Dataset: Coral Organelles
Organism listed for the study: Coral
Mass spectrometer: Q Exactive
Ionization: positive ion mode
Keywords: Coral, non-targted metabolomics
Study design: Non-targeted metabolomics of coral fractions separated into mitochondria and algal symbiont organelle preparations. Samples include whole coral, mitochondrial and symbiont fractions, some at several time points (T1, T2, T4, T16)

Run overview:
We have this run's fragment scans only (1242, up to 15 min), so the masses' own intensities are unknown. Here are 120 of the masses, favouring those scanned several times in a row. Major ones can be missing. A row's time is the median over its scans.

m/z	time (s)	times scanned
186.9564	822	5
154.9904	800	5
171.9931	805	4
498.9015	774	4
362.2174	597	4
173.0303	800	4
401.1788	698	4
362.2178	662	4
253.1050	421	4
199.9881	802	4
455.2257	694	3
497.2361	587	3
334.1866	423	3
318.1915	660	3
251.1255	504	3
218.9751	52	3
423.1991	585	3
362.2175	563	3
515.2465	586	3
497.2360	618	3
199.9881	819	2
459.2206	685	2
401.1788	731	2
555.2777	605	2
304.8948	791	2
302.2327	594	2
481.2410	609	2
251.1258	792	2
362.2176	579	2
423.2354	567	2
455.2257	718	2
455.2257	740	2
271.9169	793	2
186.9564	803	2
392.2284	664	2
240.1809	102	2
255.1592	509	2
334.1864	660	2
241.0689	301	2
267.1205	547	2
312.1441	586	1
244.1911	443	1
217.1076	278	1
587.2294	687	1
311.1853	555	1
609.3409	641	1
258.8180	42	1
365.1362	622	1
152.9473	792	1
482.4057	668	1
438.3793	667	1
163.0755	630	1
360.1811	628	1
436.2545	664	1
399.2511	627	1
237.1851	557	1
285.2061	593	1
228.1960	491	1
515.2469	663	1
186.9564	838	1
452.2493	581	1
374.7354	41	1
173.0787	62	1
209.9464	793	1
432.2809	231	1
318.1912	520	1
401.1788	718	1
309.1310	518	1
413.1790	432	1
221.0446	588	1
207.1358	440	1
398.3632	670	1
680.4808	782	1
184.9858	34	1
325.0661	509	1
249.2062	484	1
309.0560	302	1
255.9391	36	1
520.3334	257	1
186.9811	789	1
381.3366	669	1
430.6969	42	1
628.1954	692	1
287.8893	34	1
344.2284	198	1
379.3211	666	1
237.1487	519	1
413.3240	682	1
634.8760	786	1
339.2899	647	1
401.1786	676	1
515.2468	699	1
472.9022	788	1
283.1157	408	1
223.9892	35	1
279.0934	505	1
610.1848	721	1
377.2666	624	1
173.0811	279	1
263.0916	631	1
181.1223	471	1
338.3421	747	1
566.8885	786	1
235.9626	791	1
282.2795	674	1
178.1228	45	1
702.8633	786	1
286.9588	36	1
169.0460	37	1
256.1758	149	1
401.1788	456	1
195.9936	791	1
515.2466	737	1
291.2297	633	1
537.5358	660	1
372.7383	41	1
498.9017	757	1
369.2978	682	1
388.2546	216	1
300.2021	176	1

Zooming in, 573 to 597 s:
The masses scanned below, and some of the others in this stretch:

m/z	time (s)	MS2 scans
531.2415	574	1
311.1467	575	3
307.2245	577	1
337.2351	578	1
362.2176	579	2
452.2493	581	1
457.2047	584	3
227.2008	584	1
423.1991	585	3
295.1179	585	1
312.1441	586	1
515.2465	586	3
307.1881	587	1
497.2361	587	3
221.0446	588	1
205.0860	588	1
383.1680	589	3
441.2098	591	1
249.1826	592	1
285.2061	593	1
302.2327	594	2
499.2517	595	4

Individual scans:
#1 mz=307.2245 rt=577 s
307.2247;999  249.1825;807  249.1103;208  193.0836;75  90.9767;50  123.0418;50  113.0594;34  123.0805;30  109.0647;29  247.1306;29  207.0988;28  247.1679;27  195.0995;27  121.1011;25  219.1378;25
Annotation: Best ion formula, uncertain: C17H32NaO3+.
Annotated peaks:
m/z 307.2247 C17H32NaO3+ (precursor)
m/z 249.1825 C14H26NaO2+ loss of C3H6O
m/z 113.0594 C6H9O2+

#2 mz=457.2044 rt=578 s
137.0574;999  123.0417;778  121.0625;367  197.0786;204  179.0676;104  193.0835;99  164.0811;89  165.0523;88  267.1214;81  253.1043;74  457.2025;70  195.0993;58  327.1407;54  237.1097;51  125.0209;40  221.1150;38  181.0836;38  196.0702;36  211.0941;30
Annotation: Ion C20H34NaO10+, likely [M+Na]+ of C20H34O10; structure open.
Annotated peaks:
m/z 457.2025 C20H34NaO10+ (precursor)
m/z 327.1407 C14H24NaO7+
m/z 267.1214 C12H20NaO5+
m/z 253.1043 C11H18NaO5+
m/z 197.0786 C8H14NaO4+
m/z 195.0993 C9H16NaO3+
m/z 165.0523 C7H10NaO3+
m/z 125.0209 C4H6NaO3+
m/z 121.0625 C6H10NaO+

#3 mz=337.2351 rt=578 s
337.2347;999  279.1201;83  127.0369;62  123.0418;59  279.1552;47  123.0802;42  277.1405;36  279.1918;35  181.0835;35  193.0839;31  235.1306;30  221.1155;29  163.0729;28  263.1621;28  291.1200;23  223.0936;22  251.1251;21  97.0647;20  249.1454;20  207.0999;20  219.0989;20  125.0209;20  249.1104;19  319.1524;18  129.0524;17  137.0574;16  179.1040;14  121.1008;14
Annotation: Ion C18H34NaO4+, likely [M+Na]+ of C18H34O4; structure open.
Annotated peaks:
m/z 337.2347 C18H34NaO4+ (precursor)
m/z 263.1621 C14H24NaO3+ loss of C4H10O
m/z 251.1251 C12H20NaO4+ loss of C6H14
m/z 235.1306 C12H20NaO3+
m/z 223.0936 C10H16NaO4+
m/z 221.1155 C11H18NaO3+
m/z 207.0999 C10H16NaO3+
m/z 181.0835 C8H14NaO3+
m/z 179.1040 C9H16NaO2+
m/z 163.0729 C8H12NaO2+
m/z 129.0524 C4H10NaO3+
m/z 127.0369 C4H8NaO3+
m/z 125.0209 C4H6NaO3+
m/z 121.1008 C9H13+
m/z 97.0647 C6H9O+

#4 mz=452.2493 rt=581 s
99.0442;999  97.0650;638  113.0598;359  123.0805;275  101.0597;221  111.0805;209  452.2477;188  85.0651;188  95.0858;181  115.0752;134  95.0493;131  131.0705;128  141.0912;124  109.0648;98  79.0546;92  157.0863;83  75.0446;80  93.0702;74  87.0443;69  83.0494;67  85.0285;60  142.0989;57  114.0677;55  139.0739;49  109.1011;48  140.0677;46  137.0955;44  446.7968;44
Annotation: Ion C20H38NO10+, likely [M+NH4]+ of C20H34O10; structure open.
Annotated peaks:
m/z 452.2477 C20H38NO10+ (precursor)
m/z 157.0863 C8H13O3+
m/z 141.0912 C8H13O2+
m/z 137.0955 C9H13O+
m/z 131.0705 C6H11O3+
m/z 115.0752 C6H11O2+
m/z 113.0598 C6H9O2+
m/z 111.0805 C7H11O+
m/z 109.1011 C8H13+
m/z 109.0648 C7H9O+
m/z 101.0597 C5H9O2+
m/z 99.0442 C5H7O2+
m/z 97.0650 C6H9O+
m/z 95.0858 C7H11+
m/z 95.0493 C6H7O+
m/z 93.0702 C7H9+
m/z 87.0443 C4H7O2+
m/z 85.0651 C5H9O+
m/z 85.0285 C4H5O2+
m/z 83.0494 C5H7O+
m/z 79.0546 C6H7+
m/z 75.0446 C3H7O2+

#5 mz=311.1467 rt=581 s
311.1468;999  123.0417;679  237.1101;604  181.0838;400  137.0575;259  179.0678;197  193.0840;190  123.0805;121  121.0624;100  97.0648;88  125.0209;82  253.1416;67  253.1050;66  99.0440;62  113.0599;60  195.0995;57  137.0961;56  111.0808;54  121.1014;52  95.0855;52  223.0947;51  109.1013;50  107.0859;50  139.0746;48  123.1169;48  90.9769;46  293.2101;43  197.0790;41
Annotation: Ion C14H24NaO6+, likely [M+Na]+ of C14H24O6; structure open.
Annotated peaks:
m/z 311.1468 C14H24NaO6+ (precursor)
m/z 253.1416 C12H22NaO4+ loss of C2H2O2
m/z 253.1050 C11H18NaO5+ loss of C3H6O
m/z 223.0947 C10H16NaO4+ loss of C4H8O2
m/z 197.0790 C8H14NaO4+
m/z 195.0995 C9H16NaO3+
m/z 181.0838 C8H14NaO3+
m/z 139.0746 C8H11O2+
m/z 137.0961 C9H13O+
m/z 125.0209 C4H6NaO3+
m/z 123.1169 C9H15+
m/z 121.1014 C9H13+
m/z 121.0624 C6H10NaO+
m/z 113.0599 C6H9O2+
m/z 111.0808 C7H11O+
m/z 109.1013 C8H13+
m/z 107.0859 C8H11+
m/z 99.0440 C5H7O2+
m/z 97.0648 C6H9O+
m/z 95.0855 C7H11+

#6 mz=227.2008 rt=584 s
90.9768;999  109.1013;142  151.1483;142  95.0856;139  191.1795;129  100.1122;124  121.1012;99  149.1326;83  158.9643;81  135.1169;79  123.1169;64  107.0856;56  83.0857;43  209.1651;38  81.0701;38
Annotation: Ion C14H27O2+, likely [M+H]+ of C14H26O2; structure open. Some main peaks are unassigned, so the spectrum may be mixed.

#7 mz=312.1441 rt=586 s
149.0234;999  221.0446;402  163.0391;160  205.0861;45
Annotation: Ion C15H22NO6+, likely [M+NH4]+ of C15H18O6; structure open.
Annotated peaks:
m/z 205.0861 C12H13O3+
m/z 163.0391 C9H7O3+
m/z 149.0234 C8H5O3+

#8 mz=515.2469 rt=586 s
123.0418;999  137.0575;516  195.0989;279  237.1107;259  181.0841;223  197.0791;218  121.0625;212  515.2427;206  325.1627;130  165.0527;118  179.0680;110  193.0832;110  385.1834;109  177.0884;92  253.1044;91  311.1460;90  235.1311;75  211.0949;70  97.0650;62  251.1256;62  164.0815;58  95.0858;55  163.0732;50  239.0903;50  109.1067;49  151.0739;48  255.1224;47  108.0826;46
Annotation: Ion C23H40NaO11+, likely [M+Na]+ of C23H40O11; structure open.
Annotated peaks:
m/z 515.2427 C23H40NaO11+ (precursor)
m/z 385.1834 C17H30NaO8+
m/z 325.1627 C15H26NaO6+
m/z 311.1460 C14H24NaO6+
m/z 255.1224 C13H19O5+
m/z 253.1044 C11H18NaO5+
m/z 251.1256 C12H20NaO4+
m/z 239.0903 C10H16NaO5+
m/z 235.1311 C12H20NaO3+
m/z 211.0949 C9H16NaO4+
m/z 197.0791 C8H14NaO4+
m/z 195.0989 C9H16NaO3+
m/z 181.0841 C8H14NaO3+
m/z 177.0884 C9H14NaO2+
m/z 165.0527 C7H10NaO3+
m/z 163.0732 C8H12NaO2+
m/z 151.0739 C7H12NaO2+
m/z 121.0625 C6H10NaO+
m/z 97.0650 C6H9O+
m/z 95.0858 C7H11+

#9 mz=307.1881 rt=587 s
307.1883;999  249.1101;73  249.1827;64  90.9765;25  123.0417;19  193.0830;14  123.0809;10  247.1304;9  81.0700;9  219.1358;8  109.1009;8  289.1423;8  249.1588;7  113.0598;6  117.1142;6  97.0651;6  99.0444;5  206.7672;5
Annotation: Best ion formula, uncertain: C16H28NaO4+. Another ion of the same compound would help confirm this.
Annotated peaks:
m/z 307.1883 C16H28NaO4+ (precursor)
m/z 249.1827 C14H26NaO2+ loss of C2H2O2
m/z 249.1101 C12H18NaO4+ loss of C4H10
m/z 247.1304 C13H20NaO3+ loss of C3H8O
m/z 219.1358 C12H20NaO2+ loss of C4H8O2
m/z 113.0598 C6H9O2+
m/z 109.1009 C8H13+
m/z 99.0444 C5H7O2+
m/z 97.0651 C6H9O+
m/z 81.0700 C6H9+

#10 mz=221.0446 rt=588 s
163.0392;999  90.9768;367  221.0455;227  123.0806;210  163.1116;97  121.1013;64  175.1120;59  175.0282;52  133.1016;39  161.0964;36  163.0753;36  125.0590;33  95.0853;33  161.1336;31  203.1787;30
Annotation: Best ion formula, uncertain: C11H9O5+.
Annotated peaks:
m/z 221.0455 C11H9O5+ (precursor)
m/z 163.0392 C9H7O3+ loss of C2H2O2

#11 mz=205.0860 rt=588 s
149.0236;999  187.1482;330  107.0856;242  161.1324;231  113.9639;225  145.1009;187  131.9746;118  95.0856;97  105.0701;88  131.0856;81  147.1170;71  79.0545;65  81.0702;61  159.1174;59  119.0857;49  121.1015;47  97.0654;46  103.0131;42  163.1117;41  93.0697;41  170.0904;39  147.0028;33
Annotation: Best ion formula, uncertain: C12H13O3+.
Annotated peaks:
m/z 149.0236 C8H5O3+ loss of C4H8
m/z 131.0856 C10H11+ loss of C2H2O3
m/z 121.1015 C9H13+ loss of C3O3
m/z 119.0857 C9H11+ loss of C3H2O3
m/z 107.0856 C8H11+ loss of C4H2O3
m/z 105.0701 C8H9+
m/z 97.0654 C6H9O+
m/z 93.0697 C7H9+
m/z 81.0702 C6H9+
m/z 79.0545 C6H7+

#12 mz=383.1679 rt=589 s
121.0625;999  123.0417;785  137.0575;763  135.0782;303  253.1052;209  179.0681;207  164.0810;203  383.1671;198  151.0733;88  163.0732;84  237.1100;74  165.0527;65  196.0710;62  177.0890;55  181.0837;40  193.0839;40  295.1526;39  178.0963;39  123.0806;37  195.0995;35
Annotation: Ion C17H28NaO8+, likely [M+Na]+ of C17H28O8; structure open.
Annotated peaks:
m/z 383.1671 C17H28NaO8+ (precursor)
m/z 253.1052 C11H18NaO5+
m/z 181.0837 C8H14NaO3+
m/z 177.0890 C9H14NaO2+
m/z 165.0527 C7H10NaO3+
m/z 163.0732 C8H12NaO2+
m/z 151.0733 C7H12NaO2+
m/z 135.0782 C7H12NaO+
m/z 121.0625 C6H10NaO+

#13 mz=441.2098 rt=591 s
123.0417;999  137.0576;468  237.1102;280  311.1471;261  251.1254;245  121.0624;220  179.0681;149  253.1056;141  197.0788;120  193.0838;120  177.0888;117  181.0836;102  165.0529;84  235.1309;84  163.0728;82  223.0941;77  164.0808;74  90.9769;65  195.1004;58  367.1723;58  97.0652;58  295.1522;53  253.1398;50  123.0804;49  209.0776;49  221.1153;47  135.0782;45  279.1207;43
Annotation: Ion C20H34NaO9+, likely [M+Na]+ of C20H34O9; structure open.
Annotated peaks:
m/z 367.1723 C17H28NaO7+ loss of C3H6O2
m/z 311.1471 C14H24NaO6+
m/z 295.1522 C14H24NaO5+
m/z 279.1207 C13H20NaO5+
m/z 253.1056 C11H18NaO5+
m/z 251.1254 C12H20NaO4+
m/z 235.1309 C12H20NaO3+
m/z 223.0941 C10H16NaO4+
m/z 221.1153 C11H18NaO3+
m/z 197.0788 C8H14NaO4+
m/z 181.0836 C8H14NaO3+
m/z 177.0888 C9H14NaO2+
m/z 165.0529 C7H10NaO3+
m/z 163.0728 C8H12NaO2+
m/z 135.0782 C7H12NaO+
m/z 121.0624 C6H10NaO+
m/z 97.0652 C6H9O+

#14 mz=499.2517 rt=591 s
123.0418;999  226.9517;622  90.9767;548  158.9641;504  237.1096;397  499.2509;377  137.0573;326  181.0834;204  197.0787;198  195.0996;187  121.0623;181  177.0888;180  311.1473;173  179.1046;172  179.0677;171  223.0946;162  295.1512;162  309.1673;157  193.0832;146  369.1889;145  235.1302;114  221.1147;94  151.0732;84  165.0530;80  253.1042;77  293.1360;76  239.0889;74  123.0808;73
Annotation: Best ion formula, uncertain: C23H40NaO10+.
Annotated peaks:
m/z 499.2509 C23H40NaO10+ (precursor)
m/z 369.1889 C17H30NaO7+
m/z 311.1473 C14H24NaO6+
m/z 309.1673 C15H26NaO5+
m/z 295.1512 C14H24NaO5+
m/z 293.1360 C14H22NaO5+
m/z 253.1042 C11H18NaO5+
m/z 239.0889 C10H16NaO5+
m/z 235.1302 C12H20NaO3+
m/z 223.0946 C10H16NaO4+
m/z 221.1147 C11H18NaO3+
m/z 197.0787 C8H14NaO4+
m/z 195.0996 C9H16NaO3+
m/z 181.0834 C8H14NaO3+
m/z 179.1046 C9H16NaO2+
m/z 177.0888 C9H14NaO2+
m/z 165.0530 C7H10NaO3+
m/z 151.0732 C7H12NaO2+
m/z 121.0623 C6H10NaO+

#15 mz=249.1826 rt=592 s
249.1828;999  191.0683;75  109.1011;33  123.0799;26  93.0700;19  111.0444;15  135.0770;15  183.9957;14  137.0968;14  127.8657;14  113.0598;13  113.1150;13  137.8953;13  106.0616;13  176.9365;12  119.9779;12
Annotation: Ion formula C14H26NaO2+; adduct and structure open. Another ion of the same compound would help confirm this.

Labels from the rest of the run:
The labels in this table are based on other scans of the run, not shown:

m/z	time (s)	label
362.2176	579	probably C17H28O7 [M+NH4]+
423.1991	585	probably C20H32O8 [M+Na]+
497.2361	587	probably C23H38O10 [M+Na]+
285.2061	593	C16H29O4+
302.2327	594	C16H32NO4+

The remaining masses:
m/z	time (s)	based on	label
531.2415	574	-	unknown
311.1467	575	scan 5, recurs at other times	probably C14H24O6 [M+Na]+ (perhaps background, or a peak's tail)
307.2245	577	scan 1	tentatively C17H32NaO3+
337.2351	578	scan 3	probably C18H34O4 [M+Na]+
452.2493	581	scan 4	probably C20H34O10 [M+NH4]+
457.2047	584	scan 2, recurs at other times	probably C20H34O10 [M+Na]+ (perhaps background, or a peak's tail)
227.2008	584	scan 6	probably C14H26O2 [M+H]+ (the spectrum may be mixed)
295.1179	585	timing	probably [M+H]+ of the molecule that gives 312.1441 (C15H18O6)
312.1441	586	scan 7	probably C15H18O6 [M+NH4]+
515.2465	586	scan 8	probably C23H40O11 [M+Na]+
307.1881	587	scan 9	tentatively C16H28NaO4+
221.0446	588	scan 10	tentatively C11H9O5+
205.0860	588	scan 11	tentatively C12H13O3+
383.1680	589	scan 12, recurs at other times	probably C17H28O8 [M+Na]+ (perhaps background, or a peak's tail)
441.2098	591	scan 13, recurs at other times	probably C20H34O9 [M+Na]+ (perhaps background, or a peak's tail)
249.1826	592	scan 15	probably C14H26NaO2+
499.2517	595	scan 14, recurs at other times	tentatively C23H40NaO10+ (perhaps background, or a peak's tail)

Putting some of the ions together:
- At 586 s, 2 masses probably come from one molecule, C15H18O6: 312.1441 [M+NH4]+ and 295.1179 [M+H]+.